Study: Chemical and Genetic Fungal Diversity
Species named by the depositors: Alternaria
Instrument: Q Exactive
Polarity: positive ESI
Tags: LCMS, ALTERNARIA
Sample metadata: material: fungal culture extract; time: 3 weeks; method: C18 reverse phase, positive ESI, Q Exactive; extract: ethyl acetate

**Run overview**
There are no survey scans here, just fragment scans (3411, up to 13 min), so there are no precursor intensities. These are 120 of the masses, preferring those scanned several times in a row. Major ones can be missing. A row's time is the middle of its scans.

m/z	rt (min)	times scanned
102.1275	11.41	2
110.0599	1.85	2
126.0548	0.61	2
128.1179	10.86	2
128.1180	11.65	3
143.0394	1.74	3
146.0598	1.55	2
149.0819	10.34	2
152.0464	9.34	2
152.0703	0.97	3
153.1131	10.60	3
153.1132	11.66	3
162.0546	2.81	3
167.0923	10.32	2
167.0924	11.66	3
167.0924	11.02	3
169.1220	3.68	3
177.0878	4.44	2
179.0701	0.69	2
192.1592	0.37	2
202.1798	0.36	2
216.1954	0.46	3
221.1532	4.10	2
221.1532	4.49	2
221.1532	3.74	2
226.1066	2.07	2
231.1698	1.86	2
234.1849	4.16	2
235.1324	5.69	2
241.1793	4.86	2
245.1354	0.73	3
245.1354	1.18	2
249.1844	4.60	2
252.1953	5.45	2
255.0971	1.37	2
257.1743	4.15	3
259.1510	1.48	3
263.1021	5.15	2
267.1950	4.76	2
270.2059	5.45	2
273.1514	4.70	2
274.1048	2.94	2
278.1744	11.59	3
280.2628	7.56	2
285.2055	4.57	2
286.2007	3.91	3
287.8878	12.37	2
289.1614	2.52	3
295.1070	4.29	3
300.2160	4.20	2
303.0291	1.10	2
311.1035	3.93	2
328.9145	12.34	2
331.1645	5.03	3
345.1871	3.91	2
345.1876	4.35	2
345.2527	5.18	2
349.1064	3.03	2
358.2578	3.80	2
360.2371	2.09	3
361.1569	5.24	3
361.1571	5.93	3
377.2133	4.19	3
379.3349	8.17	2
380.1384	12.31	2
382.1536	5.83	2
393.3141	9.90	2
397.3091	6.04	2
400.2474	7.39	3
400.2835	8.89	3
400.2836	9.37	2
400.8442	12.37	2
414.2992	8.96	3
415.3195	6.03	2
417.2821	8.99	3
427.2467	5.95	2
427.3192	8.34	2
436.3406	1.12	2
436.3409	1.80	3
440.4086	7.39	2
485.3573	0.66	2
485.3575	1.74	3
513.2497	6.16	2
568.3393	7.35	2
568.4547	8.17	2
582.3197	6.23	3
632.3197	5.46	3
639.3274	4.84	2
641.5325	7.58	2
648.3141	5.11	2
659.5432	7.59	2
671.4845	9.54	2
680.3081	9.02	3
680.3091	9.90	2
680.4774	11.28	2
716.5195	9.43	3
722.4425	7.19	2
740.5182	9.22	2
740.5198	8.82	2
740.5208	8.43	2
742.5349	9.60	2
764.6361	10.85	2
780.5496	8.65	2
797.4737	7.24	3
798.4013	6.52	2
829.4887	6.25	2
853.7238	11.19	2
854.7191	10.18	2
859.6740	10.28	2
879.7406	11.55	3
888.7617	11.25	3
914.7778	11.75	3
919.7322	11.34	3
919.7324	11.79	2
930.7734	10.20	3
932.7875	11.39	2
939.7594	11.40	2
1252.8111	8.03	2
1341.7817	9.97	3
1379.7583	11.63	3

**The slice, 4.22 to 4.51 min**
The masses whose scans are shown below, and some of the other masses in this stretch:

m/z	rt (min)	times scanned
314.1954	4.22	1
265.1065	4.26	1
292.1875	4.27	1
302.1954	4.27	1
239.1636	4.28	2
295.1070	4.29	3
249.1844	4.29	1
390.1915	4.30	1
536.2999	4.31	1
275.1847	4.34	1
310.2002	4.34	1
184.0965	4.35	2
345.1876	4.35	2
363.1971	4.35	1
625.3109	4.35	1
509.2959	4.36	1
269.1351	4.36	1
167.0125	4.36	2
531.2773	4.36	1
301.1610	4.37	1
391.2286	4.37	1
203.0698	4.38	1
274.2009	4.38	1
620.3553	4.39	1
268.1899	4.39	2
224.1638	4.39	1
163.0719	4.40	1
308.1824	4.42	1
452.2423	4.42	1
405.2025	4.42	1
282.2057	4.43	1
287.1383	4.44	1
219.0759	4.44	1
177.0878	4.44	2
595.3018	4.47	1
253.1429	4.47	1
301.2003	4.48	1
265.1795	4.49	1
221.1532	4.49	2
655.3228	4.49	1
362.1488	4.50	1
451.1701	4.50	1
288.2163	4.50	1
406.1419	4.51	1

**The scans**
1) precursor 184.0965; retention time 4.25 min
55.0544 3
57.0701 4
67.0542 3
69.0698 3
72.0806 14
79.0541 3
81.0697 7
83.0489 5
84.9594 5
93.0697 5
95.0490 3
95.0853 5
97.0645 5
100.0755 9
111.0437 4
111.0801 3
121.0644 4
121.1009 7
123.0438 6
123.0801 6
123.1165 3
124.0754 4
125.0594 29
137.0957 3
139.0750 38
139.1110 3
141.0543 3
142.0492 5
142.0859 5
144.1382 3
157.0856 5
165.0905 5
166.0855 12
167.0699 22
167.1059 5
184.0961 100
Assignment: Likely formula C9H13NO3 ([M+H]+, ion C9H14NO3+). Estimated probability 0.91.
Structure candidates for C9H13NO3 [M+H]+, most likely first:
- 3-Aipta, CC(=O)C1=C(O)C(C(C)C)NC1=O, p=0.19
- other, p=0.81
Assigned peaks:
- m/z 184.0961 C9H14NO3+ (precursor)
- m/z 167.0699 C9H11O3+ (NH3 lost)
- m/z 166.0855 C9H12NO2+ (H2O lost)
- m/z 157.0856 C8H13O3+ (HCN lost)
- m/z 142.0859 C7H12NO2+ (C2H2O lost)
- m/z 142.0492 C6H8NO3+ (C3H6 lost)
- m/z 141.0543 C7H9O3+ (C2H5N lost)
- m/z 139.0750 C8H11O2+ (CH3NO lost)
- m/z 125.0594 C7H9O2+ (C2H5NO lost)
- m/z 124.0754 C7H10NO+ (C2H4O2 lost)
- m/z 123.0801 C8H11O+ (CH3NO2 lost)
- m/z 123.0438 C7H7O2+ (C2H7NO lost)
- m/z 121.0644 C8H9O+ (CH5NO2 lost)
- m/z 111.0801 C7H11O+ (C2H3NO2 lost)
- m/z 111.0437 C6H7O2+ (C3H7NO lost)
- m/z 100.0755 C5H10NO+ (C4H4O2 lost)
- m/z 97.0645 C6H9O+ (C3H5NO2 lost)
- m/z 95.0853 C7H11+ (C2H3NO3 lost)
- m/z 95.0490 C6H7O+ (C3H7NO2 lost)
- m/z 93.0697 C7H9+ (C2H5NO3 lost)
- m/z 83.0489 C5H7O+
- m/z 81.0697 C6H9+
- m/z 79.0541 C6H7+
- m/z 72.0806 C4H10N+
- m/z 69.0698 C5H9+
- m/z 67.0542 C5H7+
- m/z 57.0701 C4H9+
- m/z 55.0544 C4H7+

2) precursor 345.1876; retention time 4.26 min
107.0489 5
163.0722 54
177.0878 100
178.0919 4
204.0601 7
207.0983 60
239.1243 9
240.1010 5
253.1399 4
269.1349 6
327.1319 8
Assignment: Best ion formula, uncertain: C13H25N6O5+. Another ion of the same compound would help confirm this. Estimated probability 0.73.
Assigned peaks:
- m/z 269.1349 C10H17N6O3+ (C3H8O2 lost)
- m/z 253.1399 C10H17N6O2+ (C3H8O3 lost)
- m/z 239.1243 C9H15N6O2+
- m/z 177.0878 C7H9N6+
- m/z 163.0722 C6H7N6+
- m/z 107.0489 C7H7O+

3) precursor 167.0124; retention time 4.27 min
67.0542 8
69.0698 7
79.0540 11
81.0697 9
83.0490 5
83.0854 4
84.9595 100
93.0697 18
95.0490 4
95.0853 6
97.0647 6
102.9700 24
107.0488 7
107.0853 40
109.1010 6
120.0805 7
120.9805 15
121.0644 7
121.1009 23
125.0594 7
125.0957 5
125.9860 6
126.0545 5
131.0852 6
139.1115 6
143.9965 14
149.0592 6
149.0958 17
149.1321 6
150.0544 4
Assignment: Likely calcium adduct ion: CaC5H7N2O2+. A better scan would help confirm this. Estimated probability 0.74.

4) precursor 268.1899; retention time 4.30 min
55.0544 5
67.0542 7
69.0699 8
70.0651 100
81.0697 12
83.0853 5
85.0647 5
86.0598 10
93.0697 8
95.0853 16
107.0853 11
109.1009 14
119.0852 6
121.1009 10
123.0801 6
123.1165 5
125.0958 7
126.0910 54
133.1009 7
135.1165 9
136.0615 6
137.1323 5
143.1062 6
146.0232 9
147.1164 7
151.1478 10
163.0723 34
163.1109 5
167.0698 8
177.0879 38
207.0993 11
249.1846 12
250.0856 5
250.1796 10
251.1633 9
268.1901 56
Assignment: Ion formula C15H26NO3+; adduct and structure open. Estimated probability 0.99.
Assigned peaks:
- m/z 268.1901 C15H26NO3+ (precursor)
- m/z 251.1633 C15H23O3+ (NH3 lost)
- m/z 250.1796 C15H24NO2+ (H2O lost)
- m/z 167.0698 C9H11O3+
- m/z 163.1109 C11H15O+
- m/z 151.1478 C11H19+
- m/z 147.1164 C11H15+
- m/z 143.1062 C8H15O2+
- m/z 137.1323 C10H17+
- m/z 135.1165 C10H15+
- m/z 133.1009 C10H13+
- m/z 126.0910 C7H12NO+
- m/z 125.0958 C8H13O+
- m/z 123.1165 C9H15+
- m/z 123.0801 C8H11O+
- m/z 121.1009 C9H13+
- m/z 119.0852 C9H11+
- m/z 109.1009 C8H13+
- m/z 107.0853 C8H11+
- m/z 95.0853 C7H11+
- m/z 93.0697 C7H9+
- m/z 86.0598 C4H8NO+
- m/z 85.0647 C5H9O+
- m/z 83.0853 C6H11+
- m/z 81.0697 C6H9+
- m/z 70.0651 C4H8N+
- m/z 69.0699 C5H9+
- m/z 67.0542 C5H7+
- m/z 55.0544 C4H7+

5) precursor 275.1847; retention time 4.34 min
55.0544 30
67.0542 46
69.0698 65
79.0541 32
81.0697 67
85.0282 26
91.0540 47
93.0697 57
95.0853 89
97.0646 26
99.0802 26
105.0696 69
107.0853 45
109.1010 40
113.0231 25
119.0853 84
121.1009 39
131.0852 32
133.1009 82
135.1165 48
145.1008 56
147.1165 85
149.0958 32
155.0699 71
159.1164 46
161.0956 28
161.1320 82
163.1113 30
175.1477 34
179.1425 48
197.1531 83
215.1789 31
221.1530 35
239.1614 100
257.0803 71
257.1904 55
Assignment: Best ion formula, uncertain: C14H27O5+. Estimated probability 0.81.
Assigned peaks:
- m/z 221.1530 C14H21O2+ (3 H2O lost)
- m/z 197.1531 C12H21O2+ (C2H6O3 lost)
- m/z 179.1425 C12H19O+
- m/z 175.1477 C13H19+
- m/z 163.1113 C11H15O+
- m/z 161.1320 C12H17+
- m/z 161.0956 C11H13O+
- m/z 159.1164 C12H15+
- m/z 149.0958 C10H13O+
- m/z 147.1165 C11H15+
- m/z 145.1008 C11H13+
- m/z 135.1165 C10H15+
- m/z 133.1009 C10H13+
- m/z 131.0852 C10H11+
- m/z 121.1009 C9H13+
- m/z 119.0853 C9H11+
- m/z 113.0231 C5H5O3+
- m/z 109.1010 C8H13+
- m/z 107.0853 C8H11+
- m/z 105.0696 C8H9+
- m/z 99.0802 C6H11O+
- m/z 97.0646 C6H9O+
- m/z 95.0853 C7H11+
- m/z 93.0697 C7H9+
- m/z 91.0540 C7H7+
- m/z 85.0282 C4H5O2+
- m/z 81.0697 C6H9+
- m/z 79.0541 C6H7+
- m/z 69.0698 C5H9+
- m/z 67.0542 C5H7+
- m/z 55.0544 C4H7+

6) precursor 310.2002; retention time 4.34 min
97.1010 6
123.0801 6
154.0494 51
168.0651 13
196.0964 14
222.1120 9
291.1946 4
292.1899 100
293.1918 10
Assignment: Likely formula C17H27NO4 ([M+H]+, ion C17H28NO4+). Estimated probability 0.98.
Structure candidates for C17H27NO4 [M+H]+, most likely first:
- COn1ccc(O)c(C2C(C)CC(C)CC(C)(O)C2C)c1=O, p=0.49
- CCC1C(c2c(O)ccn(O)c2=O)C(C)CC(C)CC1(C)O (in silico), p=0.03
- other, p=0.48
Assigned peaks:
- m/z 292.1899 C17H26NO3+ (H2O lost)
- m/z 222.1120 C12H16NO3+ (C5H12O lost)
- m/z 196.0964 C10H14NO3+
- m/z 168.0651 C8H10NO3+
- m/z 154.0494 C7H8NO3+
- m/z 123.0801 C8H11O+
- m/z 97.1010 C7H13+

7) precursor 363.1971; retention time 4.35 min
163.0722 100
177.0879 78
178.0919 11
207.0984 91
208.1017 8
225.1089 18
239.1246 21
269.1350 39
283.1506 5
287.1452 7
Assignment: Likely formula C13H26N6O6 ([M+H]+, ion C13H27N6O6+). Estimated probability 0.94. Likely class: Organonitrogen compounds.
Structure candidates for C13H26N6O6 [M+H]+, most likely first:
- COCN(CO)c1nc(N(CO)COC)nc(N(COC)COC)n1, p=0.46
- COCN(COC)c1nc(N(CO)CO)nc(N(COC)COC)n1, p=0.23
- other, p=0.31
Assigned peaks:
- m/z 287.1452 C10H19N6O4+ (C3H8O2 lost)
- m/z 283.1506 C11H19N6O3+
- m/z 269.1350 C10H17N6O3+
- m/z 177.0879 C7H9N6+
- m/z 163.0722 C6H7N6+

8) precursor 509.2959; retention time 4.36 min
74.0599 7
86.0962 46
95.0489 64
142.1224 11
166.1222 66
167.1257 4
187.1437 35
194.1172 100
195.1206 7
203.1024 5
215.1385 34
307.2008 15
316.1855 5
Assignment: Best ion formula, uncertain: C25H41N4O7+. Estimated probability 0.76. Likely class: Carboxylic acids and derivatives.
Assigned peaks:
- m/z 316.1855 C14H26N3O5+
- m/z 307.2008 C17H27N2O3+
- m/z 215.1385 C10H19N2O3+
- m/z 203.1024 C8H15N2O4+
- m/z 194.1172 C11H16NO2+
- m/z 187.1437 C9H19N2O2+
- m/z 166.1222 C10H16NO+
- m/z 142.1224 C8H16NO+
- m/z 95.0489 C6H7O+
- m/z 86.0962 C5H12N+
- m/z 74.0599 C3H8NO+

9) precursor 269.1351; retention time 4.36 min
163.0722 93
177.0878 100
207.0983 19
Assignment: Unknown.

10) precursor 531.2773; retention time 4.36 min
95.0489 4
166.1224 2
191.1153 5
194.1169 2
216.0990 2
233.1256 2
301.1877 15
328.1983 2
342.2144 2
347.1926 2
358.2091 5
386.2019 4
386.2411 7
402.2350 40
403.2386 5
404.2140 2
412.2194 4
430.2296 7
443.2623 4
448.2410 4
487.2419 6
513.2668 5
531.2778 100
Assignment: Likely formula C25H40N4O7 ([M+Na]+, ion C25H40N4NaO7+). Estimated probability 0.95. Likely class: Carboxylic acids and derivatives.
Assigned peaks:
- m/z 531.2778 C25H40N4NaO7+ (precursor)
- m/z 513.2668 C25H38N4NaO6+ (H2O lost)
- m/z 487.2419 C24H36N2NaO7+ (CH4N2 lost)
- m/z 448.2410 C21H35N3NaO6+ (C4H5NO lost)
- m/z 443.2623 C22H36N4NaO4+ (C3H4O3 lost)
- m/z 430.2296 C21H33N3NaO5+
- m/z 412.2194 C21H31N3NaO4+
- m/z 404.2140 C19H31N3NaO5+
- m/z 402.2350 C20H33N3NaO4+
- m/z 386.2411 C20H33N3NaO3+
- m/z 358.2091 C18H29N3NaO3+
- m/z 342.2144 C18H29N3NaO2+
- m/z 328.1983 C17H27N3NaO2+
- m/z 301.1877 C16H26N2NaO2+
- m/z 233.1256 C11H18N2NaO2+
- m/z 216.0990 C11H15NNaO2+
- m/z 194.1169 C11H16NO2+
- m/z 191.1153 C9H16N2NaO+
- m/z 166.1224 C10H16NO+
- m/z 95.0489 C6H7O+

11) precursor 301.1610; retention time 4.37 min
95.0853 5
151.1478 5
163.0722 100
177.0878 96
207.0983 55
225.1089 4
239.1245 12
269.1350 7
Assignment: Likely formula C11H20N6O4 ([M+H]+, ion C11H21N6O4+). Estimated probability 0.89.
Structure candidates, most likely first:
- COCNc1nc(N(CO)COC)nc(N(CO)COC)n1 as [M+H-H2O]+, p=0.18
- COCNc1nc(NC(C)=O)nc(N(COC)COC)n1 as [M+H]+, p=0.07
- COCN(CO)c1nc(NCO)nc(N(COC)COC)n1 as [M+H-H2O]+, p=0.06
- COCNc1nc(N(C)COC)nc(N(C=O)COC)n1 as [M+H]+, p=0.04
- other, p=0.65
Assigned peaks:
- m/z 269.1350 C10H17N6O3+ (CH4O lost)
- m/z 239.1245 C9H15N6O2+ (C2H6O2 lost)
- m/z 225.1089 C8H13N6O2+ (C3H8O2 lost)
- m/z 207.0983 C8H11N6O+
- m/z 163.0722 C6H7N6+
- m/z 95.0853 C7H11+

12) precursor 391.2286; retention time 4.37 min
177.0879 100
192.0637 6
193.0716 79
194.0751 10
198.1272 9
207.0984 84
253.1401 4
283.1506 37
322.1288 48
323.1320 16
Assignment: [M+H]+ of C15H30N6O6, probably Hexa(methoxymethyl)melamine, COCN(COC)c1nc(N(COC)COC)nc(N(COC)COC)n1. Estimated probability 0.86. Likely class: Organonitrogen compounds.
Structure candidates for C15H30N6O6 [M+H]+, most likely first:
- Hexa(methoxymethyl)melamine, COCN(COC)c1nc(N(COC)COC)nc(N(COC)COC)n1, p=0.86
- other, p=0.14
Assigned peaks:
- m/z 207.0984 C8H11N6O+
- m/z 193.0716 C8H9N4O2+
- m/z 177.0879 C7H9N6+

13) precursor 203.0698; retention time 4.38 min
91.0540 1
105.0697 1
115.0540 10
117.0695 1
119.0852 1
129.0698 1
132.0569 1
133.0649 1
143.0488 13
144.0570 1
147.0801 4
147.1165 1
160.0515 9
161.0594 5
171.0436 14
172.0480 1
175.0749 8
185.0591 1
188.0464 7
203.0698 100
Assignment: Ion formula C12H11O3+; adduct and structure open. Estimated probability 1.00.
Assigned peaks:
- m/z 203.0698 C12H11O3+ (precursor)
- m/z 188.0464 C11H8O3+•
- m/z 185.0591 C12H9O2+ (H2O lost)
- m/z 175.0749 C11H11O2+ (CO lost)
- m/z 171.0436 C11H7O2+ (CH4O lost)
- m/z 161.0594 C10H9O2+ (C2H2O lost)
- m/z 160.0515 C10H8O2+•
- m/z 147.0801 C10H11O+ (C2O2 lost)
- m/z 143.0488 C10H7O+ (C2H4O2 lost)
- m/z 133.0649 C9H9O+ (C3H2O2 lost)
- m/z 129.0698 C10H9+ (C2H2O3 lost)
- m/z 119.0852 C9H11+ (C3O3 lost)
- m/z 117.0695 C9H9+ (C3H2O3 lost)
- m/z 115.0540 C9H7+ (C3H4O3 lost)
- m/z 105.0697 C8H9+ (C4H2O3 lost)
- m/z 91.0540 C7H7+

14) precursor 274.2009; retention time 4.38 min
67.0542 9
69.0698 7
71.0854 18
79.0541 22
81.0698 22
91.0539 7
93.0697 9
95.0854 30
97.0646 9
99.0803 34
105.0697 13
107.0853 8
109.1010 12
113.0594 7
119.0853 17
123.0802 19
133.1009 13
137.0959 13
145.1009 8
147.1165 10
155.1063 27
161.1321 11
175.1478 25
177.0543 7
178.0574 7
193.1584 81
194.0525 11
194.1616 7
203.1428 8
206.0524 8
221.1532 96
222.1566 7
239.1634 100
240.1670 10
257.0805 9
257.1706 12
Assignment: Ion formula C14H28NO4+; adduct and structure open. Estimated probability 1.00. Likely class: Fatty Acyls.
Assigned peaks:
- m/z 239.1634 C14H23O3+ (H2O + NH3 lost)
- m/z 221.1532 C14H21O2+ (2 H2O + NH3 lost)
- m/z 203.1428 C14H19O+
- m/z 193.1584 C13H21O+
- m/z 175.1478 C13H19+
- m/z 161.1321 C12H17+
- m/z 155.1063 C9H15O2+
- m/z 147.1165 C11H15+
- m/z 145.1009 C11H13+
- m/z 137.0959 C9H13O+
- m/z 133.1009 C10H13+
- m/z 123.0802 C8H11O+
- m/z 119.0853 C9H11+
- m/z 113.0594 C6H9O2+
- m/z 109.1010 C8H13+
- m/z 107.0853 C8H11+
- m/z 105.0697 C8H9+
- m/z 99.0803 C6H11O+
- m/z 97.0646 C6H9O+
- m/z 95.0854 C7H11+
- m/z 93.0697 C7H9+
- m/z 91.0539 C7H7+
- m/z 81.0698 C6H9+
- m/z 79.0541 C6H7+
- m/z 71.0854 C5H11+
- m/z 69.0698 C5H9+
- m/z 67.0542 C5H7+

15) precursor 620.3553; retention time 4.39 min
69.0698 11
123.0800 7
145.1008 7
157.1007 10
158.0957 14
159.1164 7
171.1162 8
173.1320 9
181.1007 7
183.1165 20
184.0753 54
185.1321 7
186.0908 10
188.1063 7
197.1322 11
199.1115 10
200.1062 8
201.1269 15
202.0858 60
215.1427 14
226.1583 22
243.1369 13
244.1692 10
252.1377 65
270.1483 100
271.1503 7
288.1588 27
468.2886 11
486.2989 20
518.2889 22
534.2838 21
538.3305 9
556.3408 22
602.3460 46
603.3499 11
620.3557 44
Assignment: Losses from the precursor: H2O to 602.3460, CH2O2 + H2O to 556.3408. Tentative formulas, best first: C37H50NO7+, score 0.51. Assuming C37H50NO7+: fragments: 602.3460 C37H48NO6+, 556.3408 C36H46NO4+, 538.3305 C36H44NO3+, 534.2838 C32H40NO6+, 518.2889 C32H40NO5+, 486.2989 C32H40NO3+, 468.2886 C32H38NO2+, 288.1588 C17H22NO3+, 270.1483 C17H20NO2+, 252.1377 C17H18NO+, 244.1692 C16H22NO+, 243.1369 C16H19O2+, 226.1583 C16H20N+, 215.1427 C15H19O+, 202.0858 C12H12NO2+, 201.1269 C14H17O+, 200.1062 C13H14NO+, 199.1115 C14H15O+, 197.1322 C15H17+, 188.1063 C12H14NO+, 186.0908 C12H12NO+, 185.1321 C14H17+, 184.0753 C12H10NO+, 183.1165 C14H15+, 181.1007 C14H13+, 173.1320 C13H17+, 171.1162 C13H15+, 159.1164 C12H15+, 158.0957 C11H12N+, 157.1007 C12H13+, 145.1008 C11H13+, 123.0800 C8H11O+, 69.0698 C5H9+.

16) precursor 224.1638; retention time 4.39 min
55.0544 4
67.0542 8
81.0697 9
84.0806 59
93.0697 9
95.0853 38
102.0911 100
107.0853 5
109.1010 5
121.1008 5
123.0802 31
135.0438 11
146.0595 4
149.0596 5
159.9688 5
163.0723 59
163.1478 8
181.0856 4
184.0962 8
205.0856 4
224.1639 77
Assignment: Likely formula C13H21NO2 ([M+H]+, ion C13H22NO2+). Estimated probability 0.92.
Assigned peaks:
- m/z 224.1639 C13H22NO2+ (precursor)
- m/z 163.1478 C12H19+ (CH3NO2 lost)
- m/z 123.0802 C8H11O+
- m/z 121.1008 C9H13+
- m/z 109.1010 C8H13+
- m/z 107.0853 C8H11+
- m/z 102.0911 C5H12NO+
- m/z 95.0853 C7H11+
- m/z 93.0697 C7H9+
- m/z 84.0806 C5H10N+
- m/z 81.0697 C6H9+
- m/z 67.0542 C5H7+
- m/z 55.0544 C4H7+

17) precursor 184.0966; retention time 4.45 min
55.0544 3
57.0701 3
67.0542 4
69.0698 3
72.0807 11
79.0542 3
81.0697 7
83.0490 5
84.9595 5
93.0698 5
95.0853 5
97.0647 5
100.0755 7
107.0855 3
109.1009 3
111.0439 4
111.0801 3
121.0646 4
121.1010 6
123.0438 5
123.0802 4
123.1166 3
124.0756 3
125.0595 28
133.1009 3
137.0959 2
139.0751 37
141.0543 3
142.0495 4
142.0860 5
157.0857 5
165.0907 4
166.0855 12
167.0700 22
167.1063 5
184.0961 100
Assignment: Ion formula C9H14NO3+; adduct and structure open. Estimated probability 1.00.
Assigned peaks:
- m/z 184.0961 C9H14NO3+ (precursor)
- m/z 167.0700 C9H11O3+ (NH3 lost)
- m/z 166.0855 C9H12NO2+ (H2O lost)
- m/z 157.0857 C8H13O3+ (HCN lost)
- m/z 142.0860 C7H12NO2+ (C2H2O lost)
- m/z 142.0495 C6H8NO3+ (C3H6 lost)
- m/z 141.0543 C7H9O3+ (C2H5N lost)
- m/z 139.0751 C8H11O2+ (CH3NO lost)
- m/z 125.0595 C7H9O2+ (C2H5NO lost)
- m/z 124.0756 C7H10NO+ (C2H4O2 lost)
- m/z 123.0802 C8H11O+ (CH3NO2 lost)
- m/z 123.0438 C7H7O2+ (C2H7NO lost)
- m/z 121.0646 C8H9O+ (CH5NO2 lost)
- m/z 111.0801 C7H11O+ (C2H3NO2 lost)
- m/z 111.0439 C6H7O2+ (C3H7NO lost)
- m/z 109.1009 C8H13+ (CHNO3 lost)
- m/z 107.0855 C8H11+ (CH3NO3 lost)
- m/z 100.0755 C5H10NO+ (C4H4O2 lost)
- m/z 97.0647 C6H9O+ (C3H5NO2 lost)
- m/z 95.0853 C7H11+ (C2H3NO3 lost)
- m/z 93.0698 C7H9+ (C2H5NO3 lost)
- m/z 83.0490 C5H7O+
- m/z 81.0697 C6H9+
- m/z 79.0542 C6H7+
- m/z 72.0807 C4H10N+
- m/z 69.0698 C5H9+
- m/z 67.0542 C5H7+
- m/z 57.0701 C4H9+
- m/z 55.0544 C4H7+

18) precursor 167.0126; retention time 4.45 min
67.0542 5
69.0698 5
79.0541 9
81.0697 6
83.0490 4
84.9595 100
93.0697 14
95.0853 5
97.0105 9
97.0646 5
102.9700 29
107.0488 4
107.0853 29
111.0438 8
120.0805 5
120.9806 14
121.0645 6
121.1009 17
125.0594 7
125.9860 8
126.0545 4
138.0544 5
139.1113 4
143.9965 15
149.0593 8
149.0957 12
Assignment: Reads as inorganic or metal-containing ion. A better scan would help confirm this. Estimated probability 0.78.

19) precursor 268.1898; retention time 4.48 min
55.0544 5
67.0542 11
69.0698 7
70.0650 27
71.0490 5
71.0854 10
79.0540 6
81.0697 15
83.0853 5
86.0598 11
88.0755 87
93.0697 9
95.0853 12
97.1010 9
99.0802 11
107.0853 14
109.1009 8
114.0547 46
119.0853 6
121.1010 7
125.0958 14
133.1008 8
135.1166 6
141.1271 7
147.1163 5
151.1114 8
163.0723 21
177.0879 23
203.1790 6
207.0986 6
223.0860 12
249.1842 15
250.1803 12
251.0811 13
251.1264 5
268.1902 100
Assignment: Likely formula C15H25NO3 ([M+H]+, ion C15H26NO3+). Estimated probability 0.95. Likely class: Pyrrolidines.
Assigned peaks:
- m/z 268.1902 C15H26NO3+ (precursor)
- m/z 250.1803 C15H24NO2+ (H2O lost)
- m/z 151.1114 C10H15O+
- m/z 147.1163 C11H15+
- m/z 141.1271 C9H17O+
- m/z 135.1166 C10H15+
- m/z 133.1008 C10H13+
- m/z 125.0958 C8H13O+
- m/z 121.1010 C9H13+
- m/z 119.0853 C9H11+
- m/z 114.0547 C5H8NO2+
- m/z 109.1009 C8H13+
- m/z 107.0853 C8H11+
- m/z 99.0802 C6H11O+
- m/z 97.1010 C7H13+
- m/z 95.0853 C7H11+
- m/z 93.0697 C7H9+
- m/z 88.0755 C4H10NO+
- m/z 86.0598 C4H8NO+
- m/z 83.0853 C6H11+
- m/z 81.0697 C6H9+
- m/z 79.0540 C6H7+
- m/z 71.0854 C5H11+
- m/z 71.0490 C4H7O+
- m/z 70.0650 C4H8N+
- m/z 69.0698 C5H9+
- m/z 67.0542 C5H7+
- m/z 55.0544 C4H7+

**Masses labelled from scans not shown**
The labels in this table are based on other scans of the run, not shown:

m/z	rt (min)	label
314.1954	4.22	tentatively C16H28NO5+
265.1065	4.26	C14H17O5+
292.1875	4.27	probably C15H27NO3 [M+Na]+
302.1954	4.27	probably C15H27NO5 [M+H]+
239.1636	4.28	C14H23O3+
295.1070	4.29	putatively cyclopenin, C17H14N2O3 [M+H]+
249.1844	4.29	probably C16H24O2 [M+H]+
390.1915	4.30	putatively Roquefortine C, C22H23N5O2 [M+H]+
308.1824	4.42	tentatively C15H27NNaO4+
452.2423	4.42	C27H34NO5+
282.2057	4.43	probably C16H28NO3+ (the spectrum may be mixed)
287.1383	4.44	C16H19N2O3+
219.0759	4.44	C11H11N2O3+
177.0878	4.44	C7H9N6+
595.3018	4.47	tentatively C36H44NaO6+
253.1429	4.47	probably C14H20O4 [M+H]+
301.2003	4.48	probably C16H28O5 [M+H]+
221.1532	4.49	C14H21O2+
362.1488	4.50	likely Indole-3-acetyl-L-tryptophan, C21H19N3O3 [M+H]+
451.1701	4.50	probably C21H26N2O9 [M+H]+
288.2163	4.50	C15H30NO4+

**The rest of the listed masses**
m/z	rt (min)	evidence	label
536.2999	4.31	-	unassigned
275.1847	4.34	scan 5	tentatively C14H27O5+
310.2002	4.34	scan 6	probably C17H27NO4 [M+H]+
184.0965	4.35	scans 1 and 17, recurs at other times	probably C9H13NO3 [M+H]+ (perhaps background, or a peak's tail)
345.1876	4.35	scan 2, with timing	probably [M+H-H2O]+ of the molecule that gives 363.1971 (C13H26N6O6)
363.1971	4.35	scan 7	probably C13H26N6O6 [M+H]+
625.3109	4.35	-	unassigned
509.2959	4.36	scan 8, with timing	probably [M+H]+ of the molecule that gives 531.2773 (C25H40N4O7)
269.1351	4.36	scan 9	unassigned
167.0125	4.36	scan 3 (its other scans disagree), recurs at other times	probably a calcium adduct ion (perhaps background, or a peak's tail)
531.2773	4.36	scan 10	probably C25H40N4O7 [M+Na]+
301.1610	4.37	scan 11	probably C11H20N6O4 [M+H]+
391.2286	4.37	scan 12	likely Hexa(methoxymethyl)melamine, C15H30N6O6 [M+H]+, usually a lab contaminant
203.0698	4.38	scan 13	C12H11O3+
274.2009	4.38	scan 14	C14H28NO4+
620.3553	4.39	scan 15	unassigned
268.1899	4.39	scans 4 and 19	probably C15H25NO3 [M+H]+
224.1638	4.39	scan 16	probably C13H21NO2 [M+H]+
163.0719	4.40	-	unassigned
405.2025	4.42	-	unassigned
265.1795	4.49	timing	probably [M+H-2H2O]+ of the molecule that gives 301.2003 (C16H28O5)
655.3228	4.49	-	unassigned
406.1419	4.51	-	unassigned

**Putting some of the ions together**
- At 4.35 min, 2 masses probably come from one molecule, C13H26N6O6: 363.1971 [M+H]+ and 345.1876 [M+H-H2O]+.
- At 4.36 min, 2 masses probably come from one molecule, C25H40N4O7: 531.2773 [M+Na]+ and 509.2959 [M+H]+.
- At 4.48 min, 2 masses probably come from one molecule, C16H28O5: 301.2003 [M+H]+ and 265.1795 [M+H-2H2O]+.